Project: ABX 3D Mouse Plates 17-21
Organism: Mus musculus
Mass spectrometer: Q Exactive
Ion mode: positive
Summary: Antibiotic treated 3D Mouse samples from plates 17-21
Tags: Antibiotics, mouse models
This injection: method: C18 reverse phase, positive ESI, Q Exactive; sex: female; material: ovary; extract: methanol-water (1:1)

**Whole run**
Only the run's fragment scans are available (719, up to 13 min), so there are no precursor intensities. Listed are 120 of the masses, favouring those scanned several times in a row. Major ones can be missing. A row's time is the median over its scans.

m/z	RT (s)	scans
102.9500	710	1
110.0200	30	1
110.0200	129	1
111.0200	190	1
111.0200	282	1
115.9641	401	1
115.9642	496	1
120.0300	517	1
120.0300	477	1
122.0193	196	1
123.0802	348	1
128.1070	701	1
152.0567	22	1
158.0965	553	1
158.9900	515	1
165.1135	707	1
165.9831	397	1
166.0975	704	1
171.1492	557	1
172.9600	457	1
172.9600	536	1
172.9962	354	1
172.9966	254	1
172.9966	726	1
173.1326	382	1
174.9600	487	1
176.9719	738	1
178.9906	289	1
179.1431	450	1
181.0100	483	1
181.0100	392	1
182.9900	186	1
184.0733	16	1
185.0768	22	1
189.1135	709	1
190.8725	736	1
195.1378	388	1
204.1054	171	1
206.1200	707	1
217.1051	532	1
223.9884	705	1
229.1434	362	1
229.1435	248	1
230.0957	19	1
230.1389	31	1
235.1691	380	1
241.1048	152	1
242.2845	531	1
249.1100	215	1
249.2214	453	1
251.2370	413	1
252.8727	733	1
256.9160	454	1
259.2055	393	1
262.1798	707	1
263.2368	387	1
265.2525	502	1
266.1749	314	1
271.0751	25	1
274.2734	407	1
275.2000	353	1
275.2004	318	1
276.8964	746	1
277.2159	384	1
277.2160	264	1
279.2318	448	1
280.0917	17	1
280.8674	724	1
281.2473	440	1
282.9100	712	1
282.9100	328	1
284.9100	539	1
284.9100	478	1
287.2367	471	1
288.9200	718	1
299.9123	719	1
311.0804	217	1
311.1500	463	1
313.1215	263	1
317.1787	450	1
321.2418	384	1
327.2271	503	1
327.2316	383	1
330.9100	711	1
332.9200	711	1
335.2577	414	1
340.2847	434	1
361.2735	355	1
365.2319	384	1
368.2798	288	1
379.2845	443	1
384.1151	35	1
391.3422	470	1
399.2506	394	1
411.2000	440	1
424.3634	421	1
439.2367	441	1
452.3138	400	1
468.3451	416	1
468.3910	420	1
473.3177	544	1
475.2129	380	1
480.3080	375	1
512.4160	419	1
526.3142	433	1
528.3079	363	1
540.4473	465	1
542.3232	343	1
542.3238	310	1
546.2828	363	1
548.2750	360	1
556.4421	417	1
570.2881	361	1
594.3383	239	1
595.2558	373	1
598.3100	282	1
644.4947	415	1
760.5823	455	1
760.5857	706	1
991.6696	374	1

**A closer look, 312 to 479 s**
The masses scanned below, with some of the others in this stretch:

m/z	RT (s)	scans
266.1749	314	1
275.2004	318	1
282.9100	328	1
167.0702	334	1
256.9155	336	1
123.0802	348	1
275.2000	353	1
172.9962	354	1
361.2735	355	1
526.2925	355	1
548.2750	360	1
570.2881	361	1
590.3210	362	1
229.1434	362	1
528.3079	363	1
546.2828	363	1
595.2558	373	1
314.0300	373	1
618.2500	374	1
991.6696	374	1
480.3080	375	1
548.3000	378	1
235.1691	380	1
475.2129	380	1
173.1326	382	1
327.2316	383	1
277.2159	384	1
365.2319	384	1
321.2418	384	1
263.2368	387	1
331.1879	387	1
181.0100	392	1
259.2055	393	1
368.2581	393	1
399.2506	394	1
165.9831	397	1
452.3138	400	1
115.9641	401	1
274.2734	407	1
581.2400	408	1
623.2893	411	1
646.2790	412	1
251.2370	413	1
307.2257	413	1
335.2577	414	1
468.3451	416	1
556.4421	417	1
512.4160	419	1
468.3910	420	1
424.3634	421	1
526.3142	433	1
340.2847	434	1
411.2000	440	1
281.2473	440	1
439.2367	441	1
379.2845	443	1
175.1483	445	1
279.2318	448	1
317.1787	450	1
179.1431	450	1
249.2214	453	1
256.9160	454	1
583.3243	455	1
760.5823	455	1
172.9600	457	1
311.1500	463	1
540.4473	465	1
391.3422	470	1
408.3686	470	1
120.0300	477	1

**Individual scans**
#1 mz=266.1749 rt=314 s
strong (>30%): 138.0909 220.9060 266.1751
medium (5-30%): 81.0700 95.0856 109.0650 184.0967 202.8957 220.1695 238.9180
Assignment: Ion formula C15H24NO3+; adduct and structure open. A better scan would help confirm this. (p = 0.97).
Peaks: 81.0700: C6H9+ loss of C9H15NO3; 95.0856: C7H11+ loss of C8H13NO3; 109.0650: C7H9O+ loss of C8H15NO2; 138.0909: C8H12NO+ loss of C7H12O2; 184.0967: C9H14NO3+ loss of C6H10; 220.1695: C14H22NO+ loss of CH2O2; 266.1751: C15H24NO3+ precursor

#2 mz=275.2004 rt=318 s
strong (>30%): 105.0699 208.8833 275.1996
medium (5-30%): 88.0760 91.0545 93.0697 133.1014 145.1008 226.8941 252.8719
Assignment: Small ions: 145.1008 C11H13+, 133.1014 C10H13+, 105.0699 C8H9+, 93.0697 C7H9+, 91.0545 C7H7+.

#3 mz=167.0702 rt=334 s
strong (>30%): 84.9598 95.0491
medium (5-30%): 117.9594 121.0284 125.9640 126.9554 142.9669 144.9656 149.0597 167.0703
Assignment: [M+H]+ of C9H10O3; a weak lead is 4-ethoxybenzoic acid, CCOc1ccc(C(=O)O)cc1 or something close to it. Some main peaks are unassigned, so the spectrum may be mixed.

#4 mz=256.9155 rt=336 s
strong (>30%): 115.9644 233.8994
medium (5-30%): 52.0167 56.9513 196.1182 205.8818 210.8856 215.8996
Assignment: Reads as inorganic or metal-containing ion. (p = 0.80)

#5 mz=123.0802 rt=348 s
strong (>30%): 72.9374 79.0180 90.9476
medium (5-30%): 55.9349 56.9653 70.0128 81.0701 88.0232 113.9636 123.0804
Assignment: Ion C8H11O+, likely [M+H]+ of C8H10O; structure open. Some main peaks are unassigned, so the spectrum may be mixed.

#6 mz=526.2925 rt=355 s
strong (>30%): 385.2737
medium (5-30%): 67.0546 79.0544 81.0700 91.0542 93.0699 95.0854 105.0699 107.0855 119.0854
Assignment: Level 3: LPE 22:6 | C27H44NO7P | [M+H]+. Double-bond position and branching are not determined.
Peaks: 67.0546: C5H7+; 79.0544: C6H7+; 81.0700: C6H9+; 91.0542: C7H7+; 93.0699: C7H9+; 95.0854: C7H11+; 105.0699: C8H9+; 107.0855: C8H11+; 119.0854: C9H11+; 385.2737: C25H37O3+ loss of C2H8NO4P

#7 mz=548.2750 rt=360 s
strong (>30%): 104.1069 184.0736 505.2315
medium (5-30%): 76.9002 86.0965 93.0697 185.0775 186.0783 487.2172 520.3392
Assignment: Appears at about the same time as scan 6, and the two masses fit one molecule, C27H44NO7P, as [M+H]+ there and [M+Na]+ here. A weak lead: LPE 22:6, C27H44NO7P, [M+Na]+. (p = 0.56).
Peaks: 86.0965: C5H12N+; 93.0697: C7H9+; 104.1069: C5H14NO+; 505.2315: C25H39NaO7P+ loss of C2H5N

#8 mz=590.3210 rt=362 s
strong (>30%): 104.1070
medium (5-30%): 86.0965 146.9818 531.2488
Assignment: A weak lead: LPC 22:6, C30H50NO7P, [M+Na]+. (p = 0.68).
Peaks: 86.0965: C5H12N+; 104.1070: C5H14NO+; 146.9818: C2H5NaO4P+; 531.2488: C27H41NaO7P+ loss of C3H9N

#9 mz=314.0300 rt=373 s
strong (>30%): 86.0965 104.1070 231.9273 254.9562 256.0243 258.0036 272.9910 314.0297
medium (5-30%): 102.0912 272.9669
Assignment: Neutral losses: C3H9N to 254.9562. Small ions: 104.1070 C5H14NO+, 102.0912 C5H12NO+, 86.0965 C5H12N+.

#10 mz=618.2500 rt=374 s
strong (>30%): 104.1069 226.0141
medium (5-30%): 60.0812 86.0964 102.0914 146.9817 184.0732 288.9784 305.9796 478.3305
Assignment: Small ions: 104.1069 C5H14NO+, 102.0914 C5H12NO+, 86.0964 C5H12N+, 60.0812 C3H10N+.

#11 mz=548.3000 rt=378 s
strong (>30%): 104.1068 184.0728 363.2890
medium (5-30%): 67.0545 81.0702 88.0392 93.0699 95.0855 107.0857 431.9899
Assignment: Probably LPS 20:3, C26H46NO9P, as [M+H]+. (p = 0.89).
Peaks: 67.0545: C5H7+; 81.0702: C6H9+; 88.0392: C3H6NO2+; 93.0699: C7H9+; 95.0855: C7H11+; 104.1068: C5H14NO+; 107.0857: C8H11+; 184.0728: C5H15NO4P+; 363.2890: C23H39O3+ loss of C3H8NO6P

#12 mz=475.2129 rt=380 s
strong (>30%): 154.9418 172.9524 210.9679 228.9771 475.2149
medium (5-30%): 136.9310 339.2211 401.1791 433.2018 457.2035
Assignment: Neutral losses: H2O to 457.2035, C2H2O to 433.2018.

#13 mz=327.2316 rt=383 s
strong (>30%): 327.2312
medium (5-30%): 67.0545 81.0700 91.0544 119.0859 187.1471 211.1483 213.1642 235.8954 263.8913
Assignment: Tentative composition C22H31O2+. (p = 0.76).
Possible structures for C22H30O2 [M+H]+ (probability): Anordiol, C#CC1(O)CC2CCC3C(CCC4(C)C3CCC4(O)C#C)C2(C)C1, p=0.08; C#CC1(O)CC2C3CCC4CC(O)(C#C)CC4(C)C3CCC2(C)C1, p=0.05; (2-phenyl-2-adamantyl) 2,2-dimethylbutanoate, CCC(C)(C)C(=O)OC1(c2ccccc2)C2CC3CC(C2)CC1C3, p=0.04; something else, p=0.83
Peaks: 67.0545: C5H7+; 81.0700: C6H9+; 91.0544: C7H7+; 119.0859: C9H11+; 211.1483: C16H19+ loss of C6H12O2; 213.1642: C16H21+ loss of C6H10O2; 327.2312: C22H31O2+ precursor

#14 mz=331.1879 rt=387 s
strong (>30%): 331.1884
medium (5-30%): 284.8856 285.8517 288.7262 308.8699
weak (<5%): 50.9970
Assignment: Tentative composition C18H28NaO4+.

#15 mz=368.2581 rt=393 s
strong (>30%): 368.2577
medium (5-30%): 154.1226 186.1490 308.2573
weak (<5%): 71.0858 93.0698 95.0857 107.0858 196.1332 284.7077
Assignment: Tentative composition C24H34NO2+. (p = 0.77).
Peaks: 71.0858: C5H11+; 93.0698: C7H9+; 95.0857: C7H11+; 107.0858: C8H11+; 154.1226: C9H16NO+; 186.1490: C10H20NO2+ loss of C14H14; 196.1332: C11H18NO2+ loss of C13H16; 368.2577: C24H34NO2+ precursor

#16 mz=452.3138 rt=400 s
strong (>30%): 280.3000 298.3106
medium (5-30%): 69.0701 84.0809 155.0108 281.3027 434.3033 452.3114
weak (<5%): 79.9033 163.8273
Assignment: A weak lead: LPE O-17:1, C22H46NO6P, [M+H]+. (p = 0.64).
Peaks: 69.0701: C5H9+; 84.0809: C5H10N+; 155.0108: C3H8O5P+; 280.3000: C19H38N+ loss of C3H9O6P; 298.3106: C19H40NO+ loss of C3H7O5P; 434.3033: C22H45NO5P+ loss of H2O; 452.3114: C22H47NO6P+ precursor

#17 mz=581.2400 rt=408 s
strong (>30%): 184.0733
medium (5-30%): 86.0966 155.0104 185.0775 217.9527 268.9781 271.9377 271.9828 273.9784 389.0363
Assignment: Small ions: 86.0966 C5H12N+.

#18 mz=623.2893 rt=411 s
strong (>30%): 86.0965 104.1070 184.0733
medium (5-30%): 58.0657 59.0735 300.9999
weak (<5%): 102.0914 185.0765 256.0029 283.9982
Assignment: Small ions: 104.1070 C5H14NO+, 86.0965 C5H12N+, 58.0657 C3H8N+.

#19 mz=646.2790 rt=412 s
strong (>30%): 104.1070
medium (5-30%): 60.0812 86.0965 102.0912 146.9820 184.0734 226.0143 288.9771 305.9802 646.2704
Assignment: Small ions: 104.1070 C5H14NO+, 102.0912 C5H12NO+, 86.0965 C5H12N+, 60.0812 C3H10N+. Ranked ion formulas (unconfirmed): C24H50NNaO15P+, score 0.08.

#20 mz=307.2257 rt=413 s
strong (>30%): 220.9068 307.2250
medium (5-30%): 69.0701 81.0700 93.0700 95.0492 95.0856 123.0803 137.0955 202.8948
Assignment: Tentative composition C19H31O3+. A better scan would help confirm this.

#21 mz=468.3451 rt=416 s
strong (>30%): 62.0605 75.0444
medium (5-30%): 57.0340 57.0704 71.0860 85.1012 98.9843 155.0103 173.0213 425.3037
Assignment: A weak lead: LPE O-18:0, C23H50NO6P, [M+H]+. (p = 0.70).
Peaks: 57.0340: C3H5O+; 57.0704: C4H9+; 62.0605: C2H8NO+; 71.0860: C5H11+; 75.0444: C3H7O2+; 85.1012: C6H13+; 98.9843: H4O4P+; 155.0103: C3H8O5P+; 173.0213: C3H10O6P+; 425.3037: C21H46O6P+ loss of C2H5N

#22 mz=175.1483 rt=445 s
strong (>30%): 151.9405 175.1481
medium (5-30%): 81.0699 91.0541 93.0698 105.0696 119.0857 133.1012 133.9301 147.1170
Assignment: Ion formula C13H19+; adduct and structure open. (p = 1.00).
Peaks: 81.0699: C6H9+ loss of C7H10; 91.0541: C7H7+ loss of C6H12; 93.0698: C7H9+ loss of C6H10; 105.0696: C8H9+ loss of C5H10; 119.0857: C9H11+ loss of C4H8; 133.1012: C10H13+ loss of C3H6; 147.1170: C11H15+ loss of C2H4; 175.1481: C13H19+ precursor

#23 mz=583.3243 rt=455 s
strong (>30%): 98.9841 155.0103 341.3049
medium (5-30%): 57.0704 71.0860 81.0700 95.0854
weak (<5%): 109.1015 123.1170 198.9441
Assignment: Probably LPI 18:0, C27H53O12P, as [M+H-H2O]+. (p = 0.81).
Peaks: 57.0704: C4H9+; 71.0860: C5H11+; 81.0700: C6H9+; 95.0854: C7H11+; 98.9841: H4O4P+; 109.1015: C8H13+; 123.1170: C9H15+; 155.0103: C3H8O5P+; 341.3049: C21H41O3+

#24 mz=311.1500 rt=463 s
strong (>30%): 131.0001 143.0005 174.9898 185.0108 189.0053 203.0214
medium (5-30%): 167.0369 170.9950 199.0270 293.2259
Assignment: No annotation.

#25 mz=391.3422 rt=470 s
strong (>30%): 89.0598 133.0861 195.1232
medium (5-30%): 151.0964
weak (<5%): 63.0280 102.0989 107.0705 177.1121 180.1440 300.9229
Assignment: [M+H]+ of C22H46O5; probably 2-[2-[2-(2-tetradecoxyethoxy)ethoxy]ethoxy]ethanol, CCCCCCCCCCCCCCOCCOCCOCCOCCO or a near isomer. (p = 0.72). Class: Organooxygen compounds.
Peaks: 107.0705: C4H11O3+; 151.0964: C6H15O4+; 195.1232: C8H19O5+ loss of C14H28

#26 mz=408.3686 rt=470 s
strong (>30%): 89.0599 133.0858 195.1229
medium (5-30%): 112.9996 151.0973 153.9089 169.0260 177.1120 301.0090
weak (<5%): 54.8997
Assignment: Appears at about the same time as scan 25, and together they fit one molecule, C22H46O5, as [M+H]+ there and [M+NH4]+ here. [M+NH4]+ of C22H46O5; a weak lead is 2-[2-[2-(2-tetradecoxyethoxy)ethoxy]ethoxy]ethanol, CCCCCCCCCCCCCCOCCOCCOCCOCCO or something close to it. (p = 0.63). Class: Organooxygen compounds.
Peaks: 151.0973: C6H15O4+; 195.1229: C8H19O5+

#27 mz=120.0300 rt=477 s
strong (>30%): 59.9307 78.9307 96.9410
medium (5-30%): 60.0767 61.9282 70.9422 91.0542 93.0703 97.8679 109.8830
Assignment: Reads as inorganic or metal-containing ion. A better scan would help confirm this. (p = 0.78)

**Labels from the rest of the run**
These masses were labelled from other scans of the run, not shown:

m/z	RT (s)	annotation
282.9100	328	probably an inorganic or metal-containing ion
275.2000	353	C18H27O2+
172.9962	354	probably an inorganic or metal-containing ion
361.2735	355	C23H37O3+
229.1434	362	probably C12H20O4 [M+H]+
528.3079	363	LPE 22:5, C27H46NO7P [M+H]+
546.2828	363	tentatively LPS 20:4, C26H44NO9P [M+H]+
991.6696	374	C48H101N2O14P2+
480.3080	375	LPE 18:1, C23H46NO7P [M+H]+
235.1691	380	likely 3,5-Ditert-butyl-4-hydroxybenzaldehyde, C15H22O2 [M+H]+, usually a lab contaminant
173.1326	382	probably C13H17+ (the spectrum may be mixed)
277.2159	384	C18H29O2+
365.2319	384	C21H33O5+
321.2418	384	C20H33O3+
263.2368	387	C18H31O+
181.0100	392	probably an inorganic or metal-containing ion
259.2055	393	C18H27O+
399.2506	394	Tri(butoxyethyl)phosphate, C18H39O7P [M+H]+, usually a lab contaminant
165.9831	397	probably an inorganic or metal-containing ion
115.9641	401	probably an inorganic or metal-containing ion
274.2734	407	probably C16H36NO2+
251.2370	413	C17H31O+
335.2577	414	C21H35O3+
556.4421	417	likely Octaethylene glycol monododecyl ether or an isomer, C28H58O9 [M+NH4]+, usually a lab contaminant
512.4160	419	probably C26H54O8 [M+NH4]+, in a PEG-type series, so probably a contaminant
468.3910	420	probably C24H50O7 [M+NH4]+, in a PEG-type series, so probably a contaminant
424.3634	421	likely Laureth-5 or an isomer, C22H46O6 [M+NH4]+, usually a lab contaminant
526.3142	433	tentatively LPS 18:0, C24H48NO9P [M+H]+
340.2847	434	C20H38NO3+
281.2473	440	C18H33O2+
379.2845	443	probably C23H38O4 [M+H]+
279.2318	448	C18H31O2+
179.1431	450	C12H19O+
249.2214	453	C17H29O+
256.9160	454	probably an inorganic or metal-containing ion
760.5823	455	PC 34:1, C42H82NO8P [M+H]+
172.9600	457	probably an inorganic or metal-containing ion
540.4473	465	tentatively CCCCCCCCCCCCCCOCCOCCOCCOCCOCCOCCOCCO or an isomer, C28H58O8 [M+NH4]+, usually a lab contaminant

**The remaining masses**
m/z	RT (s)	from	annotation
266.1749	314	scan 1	probably C15H24NO3+
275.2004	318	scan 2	unknown
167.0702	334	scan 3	tentatively 4-ethoxybenzoic acid or an isomer, C9H10O3 [M+H]+ (the spectrum may be mixed)
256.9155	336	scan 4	probably an inorganic or metal-containing ion
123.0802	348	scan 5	probably C8H10O [M+H]+ (the spectrum may be mixed)
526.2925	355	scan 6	LPE 22:6, C27H44NO7P [M+H]+
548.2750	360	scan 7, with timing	probably [M+Na]+ of the molecule that gives 526.2925 (LPE 22:6)
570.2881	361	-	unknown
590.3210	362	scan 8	tentatively LPC 22:6, C30H50NO7P [M+Na]+
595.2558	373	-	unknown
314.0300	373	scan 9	unknown
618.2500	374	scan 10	unknown
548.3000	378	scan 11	likely LPS 20:3, C26H46NO9P [M+H]+
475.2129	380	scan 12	unknown
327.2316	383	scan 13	tentatively C22H31O2+
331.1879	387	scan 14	tentatively C18H28NaO4+
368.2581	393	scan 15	tentatively C24H34NO2+
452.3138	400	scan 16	tentatively LPE O-17:1, C22H46NO6P [M+H]+
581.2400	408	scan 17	unknown
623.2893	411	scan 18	unknown
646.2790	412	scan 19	unknown
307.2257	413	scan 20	tentatively C19H31O3+
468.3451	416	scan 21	tentatively LPE O-18:0, C23H50NO6P [M+H]+
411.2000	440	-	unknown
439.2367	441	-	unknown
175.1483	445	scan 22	C13H19+
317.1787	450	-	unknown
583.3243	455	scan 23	likely LPI 18:0, C27H53O12P [M+H-H2O]+
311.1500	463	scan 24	unknown
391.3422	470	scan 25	likely 2-[2-[2-(2-tetradecoxyethoxy)ethoxy]ethoxy]ethanol or an isomer, C22H46O5 [M+H]+, usually a lab contaminant
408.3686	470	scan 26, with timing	probably [M+NH4]+ of the molecule that gives 391.3422 (C22H46O5), usually a lab contaminant
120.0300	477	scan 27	probably an inorganic or metal-containing ion

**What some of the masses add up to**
- At 355 s, 2 masses probably come from one molecule, LPE 22:6 (C27H44NO7P): 526.2925 [M+H]+ and 548.2750 [M+Na]+.
- At 470 s, 2 masses probably come from one molecule, likely 2-[2-[2-(2-tetradecoxyethoxy)ethoxy]ethoxy]ethanol or an isomer (C22H46O5), usually a lab contaminant: 391.3422 [M+H]+ and 408.3686 [M+NH4]+.